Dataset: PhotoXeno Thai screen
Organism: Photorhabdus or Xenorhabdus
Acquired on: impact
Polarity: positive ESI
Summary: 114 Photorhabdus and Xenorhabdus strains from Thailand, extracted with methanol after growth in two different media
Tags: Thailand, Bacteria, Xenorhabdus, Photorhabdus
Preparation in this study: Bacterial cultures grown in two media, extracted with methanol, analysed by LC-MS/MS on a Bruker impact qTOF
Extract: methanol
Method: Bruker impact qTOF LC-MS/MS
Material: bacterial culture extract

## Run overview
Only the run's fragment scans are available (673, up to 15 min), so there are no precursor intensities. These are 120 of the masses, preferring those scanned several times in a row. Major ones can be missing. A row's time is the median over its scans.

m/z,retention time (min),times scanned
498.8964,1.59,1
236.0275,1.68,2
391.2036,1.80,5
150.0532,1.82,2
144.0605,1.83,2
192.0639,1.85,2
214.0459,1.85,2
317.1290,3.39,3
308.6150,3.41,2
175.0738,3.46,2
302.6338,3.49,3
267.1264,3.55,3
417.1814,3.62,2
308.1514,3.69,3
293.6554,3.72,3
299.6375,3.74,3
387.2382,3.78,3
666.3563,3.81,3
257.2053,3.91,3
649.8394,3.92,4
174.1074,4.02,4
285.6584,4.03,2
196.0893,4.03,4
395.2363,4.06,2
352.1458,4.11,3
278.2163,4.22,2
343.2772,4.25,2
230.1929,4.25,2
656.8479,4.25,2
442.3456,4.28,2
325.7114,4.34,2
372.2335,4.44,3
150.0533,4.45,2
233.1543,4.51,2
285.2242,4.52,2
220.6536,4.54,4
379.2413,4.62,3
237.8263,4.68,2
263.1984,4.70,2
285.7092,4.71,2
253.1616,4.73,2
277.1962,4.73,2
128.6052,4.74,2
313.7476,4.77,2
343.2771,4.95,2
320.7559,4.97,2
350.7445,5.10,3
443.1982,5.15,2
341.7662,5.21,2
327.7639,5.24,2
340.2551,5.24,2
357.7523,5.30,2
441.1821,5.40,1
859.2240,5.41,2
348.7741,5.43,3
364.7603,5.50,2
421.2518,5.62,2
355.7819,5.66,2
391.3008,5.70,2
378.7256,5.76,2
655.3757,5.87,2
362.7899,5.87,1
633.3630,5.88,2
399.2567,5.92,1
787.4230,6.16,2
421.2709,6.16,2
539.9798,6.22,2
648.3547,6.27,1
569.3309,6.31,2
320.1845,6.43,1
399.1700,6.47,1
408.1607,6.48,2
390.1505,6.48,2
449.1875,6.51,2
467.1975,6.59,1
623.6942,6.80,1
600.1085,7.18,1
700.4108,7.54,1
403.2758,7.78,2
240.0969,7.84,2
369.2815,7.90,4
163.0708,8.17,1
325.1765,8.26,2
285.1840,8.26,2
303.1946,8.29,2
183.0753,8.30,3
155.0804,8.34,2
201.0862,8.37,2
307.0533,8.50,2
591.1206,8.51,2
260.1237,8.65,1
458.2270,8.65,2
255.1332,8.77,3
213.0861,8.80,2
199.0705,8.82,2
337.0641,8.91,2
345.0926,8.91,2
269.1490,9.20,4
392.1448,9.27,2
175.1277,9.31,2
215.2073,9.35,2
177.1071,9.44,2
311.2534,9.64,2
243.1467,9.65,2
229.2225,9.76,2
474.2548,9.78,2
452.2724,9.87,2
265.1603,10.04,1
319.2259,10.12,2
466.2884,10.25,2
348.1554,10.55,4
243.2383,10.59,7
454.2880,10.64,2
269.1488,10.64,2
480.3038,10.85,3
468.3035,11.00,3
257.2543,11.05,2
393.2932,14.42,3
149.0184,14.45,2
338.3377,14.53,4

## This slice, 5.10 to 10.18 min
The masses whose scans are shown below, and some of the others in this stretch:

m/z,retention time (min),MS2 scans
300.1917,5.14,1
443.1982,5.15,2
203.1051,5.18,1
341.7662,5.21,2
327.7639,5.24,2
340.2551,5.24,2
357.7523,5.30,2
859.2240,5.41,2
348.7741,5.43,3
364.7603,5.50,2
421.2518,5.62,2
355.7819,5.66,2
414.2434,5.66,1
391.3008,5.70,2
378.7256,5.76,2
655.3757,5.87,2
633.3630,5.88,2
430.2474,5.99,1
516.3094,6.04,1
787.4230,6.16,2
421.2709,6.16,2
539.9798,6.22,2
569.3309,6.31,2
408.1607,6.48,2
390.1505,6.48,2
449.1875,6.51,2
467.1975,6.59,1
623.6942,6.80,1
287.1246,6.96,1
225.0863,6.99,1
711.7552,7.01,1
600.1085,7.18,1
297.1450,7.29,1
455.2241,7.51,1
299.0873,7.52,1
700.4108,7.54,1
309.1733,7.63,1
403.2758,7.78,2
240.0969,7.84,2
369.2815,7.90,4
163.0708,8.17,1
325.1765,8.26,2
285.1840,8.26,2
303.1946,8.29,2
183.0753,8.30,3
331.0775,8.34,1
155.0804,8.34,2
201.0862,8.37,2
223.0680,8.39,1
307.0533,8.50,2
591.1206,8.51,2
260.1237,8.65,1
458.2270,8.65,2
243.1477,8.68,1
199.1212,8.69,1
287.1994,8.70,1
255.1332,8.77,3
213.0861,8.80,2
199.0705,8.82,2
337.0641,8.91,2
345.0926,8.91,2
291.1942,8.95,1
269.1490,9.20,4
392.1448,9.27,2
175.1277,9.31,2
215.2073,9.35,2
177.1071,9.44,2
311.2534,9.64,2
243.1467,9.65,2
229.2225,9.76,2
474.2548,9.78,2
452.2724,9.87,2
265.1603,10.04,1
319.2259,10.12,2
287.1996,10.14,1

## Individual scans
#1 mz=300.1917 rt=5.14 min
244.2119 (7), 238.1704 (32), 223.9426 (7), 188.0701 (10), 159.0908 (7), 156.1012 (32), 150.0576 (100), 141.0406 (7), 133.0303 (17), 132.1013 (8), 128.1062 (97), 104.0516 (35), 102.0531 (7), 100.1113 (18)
Low-mass fragments fit 102.0531 C4H8NO2+, 100.1113 C6H14N+.

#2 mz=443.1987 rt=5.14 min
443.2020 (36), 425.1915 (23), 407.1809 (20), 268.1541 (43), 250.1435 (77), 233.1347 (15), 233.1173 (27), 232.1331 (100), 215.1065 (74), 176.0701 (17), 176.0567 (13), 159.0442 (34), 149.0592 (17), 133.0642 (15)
Likely Amicoumacin B, CC(C)CC(NC(=O)C(O)C(O)C(N)CC(=O)O)C(O)Cc1cccc(O)c1C(=O)O (C20H30N2O9, [M+H]+). Confidence 0.74.
Ranked candidates for C20H30N2O9 [M+H]+: Amicoumacin B, CC(C)CC(NC(=O)C(O)C(O)C(N)CC(=O)O)C(O)Cc1cccc(O)c1C(=O)O (0.74); something else (0.26)
Peak formulas, by exact mass: 133.0642: C9H9O+; 149.0592: C9H9O2+; 159.0442: C10H7O2+; 176.0701: C10H10NO2+; 215.1065: C14H15O2+; 232.1331: C14H18NO2+; 233.1173: C14H17O3+; 250.1435: C14H20NO3+ loss of C6H11NO6; 268.1541: C14H22NO4+ loss of C6H9NO5; 407.1809: C20H27N2O7+ loss of 2 H2O; 425.1915: C20H29N2O8+ loss of H2O; 443.2020: precursor

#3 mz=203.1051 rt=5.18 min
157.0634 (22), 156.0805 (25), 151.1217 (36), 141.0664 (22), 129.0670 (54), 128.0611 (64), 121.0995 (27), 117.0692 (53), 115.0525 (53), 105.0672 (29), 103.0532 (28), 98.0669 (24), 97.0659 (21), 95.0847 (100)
Best ion formula, uncertain: C13H15O2+. Much of the strong signal is not assigned to this ion.

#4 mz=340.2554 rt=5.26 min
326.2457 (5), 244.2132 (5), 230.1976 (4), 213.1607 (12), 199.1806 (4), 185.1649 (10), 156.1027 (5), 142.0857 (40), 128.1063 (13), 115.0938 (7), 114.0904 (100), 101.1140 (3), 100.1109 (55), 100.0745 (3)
Low-mass fragments fit 100.1109 C6H14N+. Formula candidates: C18H34N3O3+ 0.16.

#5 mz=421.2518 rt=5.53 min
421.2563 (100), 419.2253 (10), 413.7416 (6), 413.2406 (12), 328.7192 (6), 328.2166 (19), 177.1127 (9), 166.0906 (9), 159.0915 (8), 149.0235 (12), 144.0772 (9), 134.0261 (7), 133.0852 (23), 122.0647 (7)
No confident match or formula.

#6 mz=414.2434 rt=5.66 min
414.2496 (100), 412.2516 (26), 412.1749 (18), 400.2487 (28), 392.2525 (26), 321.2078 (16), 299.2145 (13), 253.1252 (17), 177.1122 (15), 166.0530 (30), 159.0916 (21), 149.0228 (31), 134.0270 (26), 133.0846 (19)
Unknown.

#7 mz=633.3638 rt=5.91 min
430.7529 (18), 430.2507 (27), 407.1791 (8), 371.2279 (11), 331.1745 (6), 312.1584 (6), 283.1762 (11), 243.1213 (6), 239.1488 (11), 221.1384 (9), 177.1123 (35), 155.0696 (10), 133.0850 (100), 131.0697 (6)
Best ion formula, uncertain: C28H57O15+. Confidence 0.58.
Ranked candidates for C28H56O15 [M+H]+: COC(=O)CCOCCOCCOCCOCCOCCOCCOCCOCCOCCOCCOCCOCCO (0.45); something else (0.55)
Peak formulas, by exact mass: 131.0697: C6H11O3+; 133.0850: C6H13O3+; 155.0696: C8H11O3+; 177.1123: C8H17O4+; 221.1384: C10H21O5+; 239.1488: C10H23O6+; 243.1213: C12H19O5+; 283.1762: C12H27O7+; 331.1745: C16H27O7+; 371.2279: C16H35O9+

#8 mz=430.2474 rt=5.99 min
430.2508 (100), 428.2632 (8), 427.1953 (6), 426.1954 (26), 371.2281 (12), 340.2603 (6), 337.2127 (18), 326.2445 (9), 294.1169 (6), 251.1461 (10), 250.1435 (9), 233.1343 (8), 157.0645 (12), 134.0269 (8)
Not annotated.

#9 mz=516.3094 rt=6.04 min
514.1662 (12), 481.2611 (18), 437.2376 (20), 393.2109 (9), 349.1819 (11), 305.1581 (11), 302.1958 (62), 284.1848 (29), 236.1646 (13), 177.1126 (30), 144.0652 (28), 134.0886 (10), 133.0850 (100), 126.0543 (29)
Formula candidates: C26H46NO9+ 0.10.

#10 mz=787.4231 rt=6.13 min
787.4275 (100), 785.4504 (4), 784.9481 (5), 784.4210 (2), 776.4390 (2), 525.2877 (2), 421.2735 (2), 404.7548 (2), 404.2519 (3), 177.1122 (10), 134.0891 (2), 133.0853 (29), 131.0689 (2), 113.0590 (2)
Best ion formula, uncertain: C36H67O18+. Confidence 0.77.
Peak formulas, by exact mass: 113.0590: C6H9O2+; 131.0689: C6H11O3+; 133.0853: C6H13O3+; 177.1122: C8H17O4+; 525.2877: C24H45O12+; 787.4275: precursor

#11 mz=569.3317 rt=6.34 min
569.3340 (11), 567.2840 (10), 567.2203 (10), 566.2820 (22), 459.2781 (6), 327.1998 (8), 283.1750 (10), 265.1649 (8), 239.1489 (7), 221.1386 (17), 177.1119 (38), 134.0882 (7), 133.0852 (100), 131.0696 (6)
Best ion formula, uncertain: C31H45N4O6+. Another ion of the same compound would help confirm this. Confidence 0.83.
Peak formulas, by exact mass: 131.0696: C6H11O3+; 283.1750: C13H23N4O3+; 327.1998: C15H27N4O4+; 569.3340: precursor

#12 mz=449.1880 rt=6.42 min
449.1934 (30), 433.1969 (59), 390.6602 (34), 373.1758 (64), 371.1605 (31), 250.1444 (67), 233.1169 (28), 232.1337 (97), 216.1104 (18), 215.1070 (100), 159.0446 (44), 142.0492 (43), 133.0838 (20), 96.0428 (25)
[M+H]+ of C22H28N2O8; a weak lead is CC(=O)NC1CC(=O)OC1C(O)C(=O)NC(CC(C)C)C1Cc2cccc(O)c2C(=O)O1 or something close to it. Confidence 0.51.
Ranked candidates for C22H28N2O8 [M+H]+: CC(=O)NC1CC(=O)OC1C(O)C(=O)NC(CC(C)C)C1Cc2cccc(O)c2C(=O)O1 (0.35); CC(=O)OC(C(=O)NC(CC(C)C)C1Cc2cccc(O)c2C(=O)O1)C1OC(=O)CC1N (in silico) (0.04); something else (0.61)
Peak formulas, by exact mass: 96.0428: C5H6NO+; 133.0838: C6H13O3+; 142.0492: C6H8NO3+; 159.0446: C10H7O2+; 215.1070: C14H15O2+; 232.1337: C14H18NO2+; 233.1169: C14H17O3+; 371.1605: C20H23N2O5+ loss of C2H6O3; 373.1758: C20H25N2O5+ loss of C2H4O3; 449.1934: precursor

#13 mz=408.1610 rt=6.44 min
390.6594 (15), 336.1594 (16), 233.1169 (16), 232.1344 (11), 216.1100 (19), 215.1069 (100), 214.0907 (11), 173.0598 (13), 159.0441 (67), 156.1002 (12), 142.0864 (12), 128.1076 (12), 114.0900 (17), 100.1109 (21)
Best ion formula, uncertain: C20H26NO8+. Confidence 0.71.
Ranked candidates for C20H25NO8 [M+H]+: CC(C)CC(NC(=O)C(O)C1OC(=O)CC1O)C1Cc2cccc(O)c2C(=O)O1 (in silico) (0.15); something else (0.85)
Peak formulas, by exact mass: 100.1109: C6H14N+; 114.0900: C6H12NO+; 128.1076: C7H14NO+; 142.0864: C7H12NO2+; 156.1002: C8H14NO2+; 159.0441: C10H7O2+; 173.0598: C11H9O2+; 214.0907: C6H16NO7+ loss of C14H10O; 215.1069: C14H15O2+ loss of C6H11NO6; 232.1344: C14H18NO2+ loss of C6H8O6; 233.1169: C14H17O3+ loss of C6H9NO5

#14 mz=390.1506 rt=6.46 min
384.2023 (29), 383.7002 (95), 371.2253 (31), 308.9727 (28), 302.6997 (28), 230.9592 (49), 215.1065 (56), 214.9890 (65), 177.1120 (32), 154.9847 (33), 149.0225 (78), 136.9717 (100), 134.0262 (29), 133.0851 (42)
Best ion formula, uncertain: C20H24NO7+.

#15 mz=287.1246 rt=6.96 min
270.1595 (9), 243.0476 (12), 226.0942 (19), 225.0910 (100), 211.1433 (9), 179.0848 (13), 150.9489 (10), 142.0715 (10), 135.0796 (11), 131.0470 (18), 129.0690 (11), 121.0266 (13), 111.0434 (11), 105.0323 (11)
Best ion formula, uncertain: C17H19O4+. This scan alone may not settle the call. Confidence 0.75.
Ranked candidates for C17H18O4 [M+H]+: O=C(C=Cc1ccccc1)CC(O)CC1CC=CC(=O)O1 (0.13); CC(=O)OC(C=Cc1ccccc1)CC1CC=CC(=O)O1 (0.08); something else (0.79)
Peak formulas, by exact mass: 105.0323: C7H5O+ loss of C10H14O3; 111.0434: C6H7O2+ loss of C11H12O2; 121.0266: C7H5O2+ loss of C10H14O2; 129.0690: C10H9+ loss of C7H10O4; 131.0470: C9H7O+ loss of C8H12O3; 135.0796: C9H11O+ loss of C8H8O3; 179.0848: C14H11+ loss of C3H8O4; 225.0910: C15H13O2+ loss of C2H6O2

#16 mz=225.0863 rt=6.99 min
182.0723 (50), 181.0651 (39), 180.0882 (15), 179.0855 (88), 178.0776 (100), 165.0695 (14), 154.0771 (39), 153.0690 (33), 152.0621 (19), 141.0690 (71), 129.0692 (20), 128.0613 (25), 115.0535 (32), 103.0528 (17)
Ion C15H13O2+, likely [M+H]+ of C15H12O2; structure open. Confidence 0.72.
Peak formulas, by exact mass: 103.0528: C8H7+ loss of C7H6O2; 115.0535: C9H7+ loss of C6H6O2; 129.0692: C10H9+ loss of C5H4O2; 141.0690: C11H9+ loss of C4H4O2; 153.0690: C12H9+ loss of C3H4O2; 165.0695: C13H9+ loss of C2H4O2; 179.0855: C14H11+ loss of CH2O2; 181.0651: C13H9O+ loss of C2H4O

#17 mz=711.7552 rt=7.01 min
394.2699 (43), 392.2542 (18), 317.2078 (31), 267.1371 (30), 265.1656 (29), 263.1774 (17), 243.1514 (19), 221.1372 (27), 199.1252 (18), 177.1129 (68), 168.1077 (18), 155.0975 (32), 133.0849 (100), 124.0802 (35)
Unassigned.

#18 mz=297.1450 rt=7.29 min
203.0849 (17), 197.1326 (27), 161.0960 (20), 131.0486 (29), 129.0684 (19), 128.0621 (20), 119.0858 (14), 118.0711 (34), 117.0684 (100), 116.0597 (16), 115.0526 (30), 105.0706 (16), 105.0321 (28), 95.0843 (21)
Best ion formula, uncertain: C19H21O3+. This scan alone may not settle the call. Confidence 0.79.
Peak formulas, by exact mass: 95.0843: C7H11+; 105.0321: C7H5O+ loss of C12H16O2; 105.0706: C8H9+ loss of C11H12O3; 115.0526: C9H7+ loss of C10H14O3; 117.0684: C9H9+ loss of C10H12O3; 119.0858: C9H11+ loss of C10H10O3; 129.0684: C10H9+ loss of C9H12O3; 131.0486: C9H7O+ loss of C10H14O2; 161.0960: C11H13O+ loss of C8H8O2; 197.1326: C15H17+ loss of C4H4O3; 203.0849: C16H11+

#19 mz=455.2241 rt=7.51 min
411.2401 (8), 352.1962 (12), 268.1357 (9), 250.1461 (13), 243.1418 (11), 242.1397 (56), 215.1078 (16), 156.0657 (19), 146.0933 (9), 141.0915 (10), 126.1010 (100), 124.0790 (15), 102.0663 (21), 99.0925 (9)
Low-mass fragments fit 99.0925 C5H11N2+.

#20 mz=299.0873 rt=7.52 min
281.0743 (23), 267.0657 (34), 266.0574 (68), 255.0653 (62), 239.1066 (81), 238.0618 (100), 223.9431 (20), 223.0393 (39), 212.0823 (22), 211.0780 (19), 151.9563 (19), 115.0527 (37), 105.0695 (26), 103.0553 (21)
Formula candidates: C17H15O5+ 0.82. The first would be C17H14O5 as [M+H]+. If C17H15O5+: assigned product ions: 267.0657 C16H11O4+, 255.0653 C15H11O4+, 115.0527 C9H7+, 105.0695 C8H9+, 103.0553 C8H7+.

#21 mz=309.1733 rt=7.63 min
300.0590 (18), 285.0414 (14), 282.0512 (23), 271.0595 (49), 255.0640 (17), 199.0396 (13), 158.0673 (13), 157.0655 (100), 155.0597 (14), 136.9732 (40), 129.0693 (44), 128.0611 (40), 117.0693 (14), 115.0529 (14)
Best ion formula, uncertain: C14H26N2NaO4+. Another ion of the same compound would help confirm this.

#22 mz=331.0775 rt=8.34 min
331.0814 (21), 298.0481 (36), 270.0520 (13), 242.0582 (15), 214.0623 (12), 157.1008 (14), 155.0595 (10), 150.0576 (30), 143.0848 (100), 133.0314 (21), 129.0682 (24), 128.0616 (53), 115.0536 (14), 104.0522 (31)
Best ion formula, uncertain: C17H15O7+. This scan alone may not settle the call. Confidence 0.74.
Peak formulas, by exact mass: 115.0536: C9H7+; 129.0682: C10H9+; 143.0848: C11H11+ loss of C6H4O7; 331.0814: precursor

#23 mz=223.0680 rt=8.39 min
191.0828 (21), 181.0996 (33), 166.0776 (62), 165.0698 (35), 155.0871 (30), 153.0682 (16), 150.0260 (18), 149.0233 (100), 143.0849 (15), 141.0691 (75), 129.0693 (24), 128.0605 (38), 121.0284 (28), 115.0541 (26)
No confident match or formula.

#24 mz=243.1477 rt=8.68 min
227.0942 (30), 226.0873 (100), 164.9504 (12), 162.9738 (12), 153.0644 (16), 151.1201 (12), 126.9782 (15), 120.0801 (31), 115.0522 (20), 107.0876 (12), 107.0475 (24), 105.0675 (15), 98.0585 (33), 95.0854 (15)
Best ion formula, uncertain: C15H19N2O+. This scan alone may not settle the call. Much of the strong signal is not assigned to this ion.

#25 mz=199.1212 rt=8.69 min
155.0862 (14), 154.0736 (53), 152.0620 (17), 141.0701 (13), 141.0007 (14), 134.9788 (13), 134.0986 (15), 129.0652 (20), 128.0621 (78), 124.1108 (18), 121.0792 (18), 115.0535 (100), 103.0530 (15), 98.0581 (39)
Best ion formula, uncertain: C13H15N2+.

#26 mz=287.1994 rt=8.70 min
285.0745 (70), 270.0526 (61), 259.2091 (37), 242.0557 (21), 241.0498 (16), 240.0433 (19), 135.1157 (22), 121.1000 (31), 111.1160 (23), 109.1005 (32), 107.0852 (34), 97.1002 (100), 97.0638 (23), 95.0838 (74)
Low-mass fragments fit 111.1160 C8H15+, 97.1002 C7H13+.

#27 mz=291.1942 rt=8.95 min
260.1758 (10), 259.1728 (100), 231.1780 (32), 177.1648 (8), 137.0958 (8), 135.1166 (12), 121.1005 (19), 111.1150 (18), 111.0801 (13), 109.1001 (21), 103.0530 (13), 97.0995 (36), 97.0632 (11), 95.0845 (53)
Best ion formula, uncertain: C18H27O3+. Confidence 0.80.
Peak formulas, by exact mass: 95.0845: C7H11+ loss of C11H16O3; 97.0632: C6H9O+ loss of C12H18O2; 97.0995: C7H13+ loss of C11H14O3; 103.0530: C8H7+ loss of C10H20O3; 109.1001: C8H13+ loss of C10H14O3; 111.0801: C7H11O+ loss of C11H16O2; 111.1150: C8H15+ loss of C10H12O3; 121.1005: C9H13+ loss of C9H14O3; 135.1166: C10H15+ loss of C8H12O3; 137.0958: C9H13O+ loss of C9H14O2; 177.1648: C13H21+ loss of C5H6O3

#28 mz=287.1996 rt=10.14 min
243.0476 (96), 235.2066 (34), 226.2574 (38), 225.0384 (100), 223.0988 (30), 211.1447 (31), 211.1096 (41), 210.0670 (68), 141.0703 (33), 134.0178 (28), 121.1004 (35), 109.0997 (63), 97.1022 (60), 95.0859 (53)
Best ion formula, uncertain: C17H28NaO2+. Another ion of the same compound would help confirm this. Much of the strong signal is not assigned to this ion.

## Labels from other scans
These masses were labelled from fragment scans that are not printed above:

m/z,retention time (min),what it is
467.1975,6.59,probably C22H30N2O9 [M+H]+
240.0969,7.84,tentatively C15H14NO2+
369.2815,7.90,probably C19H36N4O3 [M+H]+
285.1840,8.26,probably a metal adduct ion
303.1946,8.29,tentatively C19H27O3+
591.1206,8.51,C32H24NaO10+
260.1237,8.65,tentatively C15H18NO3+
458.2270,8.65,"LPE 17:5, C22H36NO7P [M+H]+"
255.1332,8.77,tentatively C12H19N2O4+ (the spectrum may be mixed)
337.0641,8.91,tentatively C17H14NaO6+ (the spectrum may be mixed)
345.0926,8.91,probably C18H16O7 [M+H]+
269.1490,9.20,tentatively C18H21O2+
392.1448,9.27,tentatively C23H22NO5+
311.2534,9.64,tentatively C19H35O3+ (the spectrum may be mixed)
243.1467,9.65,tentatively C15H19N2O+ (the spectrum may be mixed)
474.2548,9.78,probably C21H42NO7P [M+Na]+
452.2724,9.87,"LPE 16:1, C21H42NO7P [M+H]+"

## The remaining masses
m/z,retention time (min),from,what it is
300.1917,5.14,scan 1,unknown
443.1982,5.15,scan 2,"likely Amicoumacin B, C20H30N2O9 [M+H]+"
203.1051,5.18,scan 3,tentatively C13H15O2+ (the spectrum may be mixed)
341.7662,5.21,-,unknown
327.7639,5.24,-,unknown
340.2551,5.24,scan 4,unknown
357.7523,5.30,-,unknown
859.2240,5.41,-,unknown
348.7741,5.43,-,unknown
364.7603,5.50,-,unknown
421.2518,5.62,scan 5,unknown
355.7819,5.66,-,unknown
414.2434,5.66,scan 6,unknown
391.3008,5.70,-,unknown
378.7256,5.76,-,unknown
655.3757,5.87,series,"likely an ethoxylated polymer, one of a series 44.026 Da apart in neutral mass"
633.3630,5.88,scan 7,"tentatively C28H57O15+, in a PEG-type series, so probably a contaminant"
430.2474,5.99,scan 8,unknown
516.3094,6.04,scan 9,unknown
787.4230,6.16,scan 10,tentatively C36H67O18+
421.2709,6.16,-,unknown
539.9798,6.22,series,"likely an ethoxylated polymer, one of a series 44.026 Da apart in neutral mass"
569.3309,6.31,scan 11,tentatively C31H45N4O6+
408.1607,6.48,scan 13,tentatively C20H26NO8+
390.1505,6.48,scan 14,tentatively C20H24NO7+
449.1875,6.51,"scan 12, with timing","tentatively CC(=O)NC1CC(=O)OC1C(O)C(=O)NC(CC(C)C)C1Cc2cccc(O)c2C(=O)O1 or an isomer, C22H28N2O8 [M+H]+, though it may just be [M+H-H2O]+ of the molecule that gives 467.1975 (C22H30N2O9)"
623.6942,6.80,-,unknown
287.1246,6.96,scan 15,tentatively C17H19O4+
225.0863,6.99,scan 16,probably C15H12O2 [M+H]+
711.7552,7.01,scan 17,unknown
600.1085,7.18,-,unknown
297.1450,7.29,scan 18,tentatively C19H21O3+
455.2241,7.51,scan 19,unknown
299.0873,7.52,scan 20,unknown
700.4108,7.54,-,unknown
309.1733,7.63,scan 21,tentatively C14H26N2NaO4+
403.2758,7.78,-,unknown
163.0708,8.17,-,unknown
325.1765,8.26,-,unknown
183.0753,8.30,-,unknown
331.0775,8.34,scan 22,tentatively C17H15O7+
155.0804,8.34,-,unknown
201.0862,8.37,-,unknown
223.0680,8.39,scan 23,unknown
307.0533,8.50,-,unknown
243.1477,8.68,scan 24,tentatively C15H19N2O+ (the spectrum may be mixed)
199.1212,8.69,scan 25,tentatively C13H15N2+
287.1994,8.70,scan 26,unknown
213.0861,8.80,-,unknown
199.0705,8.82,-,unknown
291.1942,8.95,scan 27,tentatively C18H27O3+
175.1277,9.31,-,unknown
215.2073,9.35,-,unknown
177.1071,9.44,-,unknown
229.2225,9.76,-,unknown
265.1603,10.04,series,"likely an ethoxylated polymer, one of a series 44.026 Da apart in neutral mass"
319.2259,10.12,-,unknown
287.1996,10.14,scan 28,tentatively C17H28NaO2+ (the spectrum may be mixed)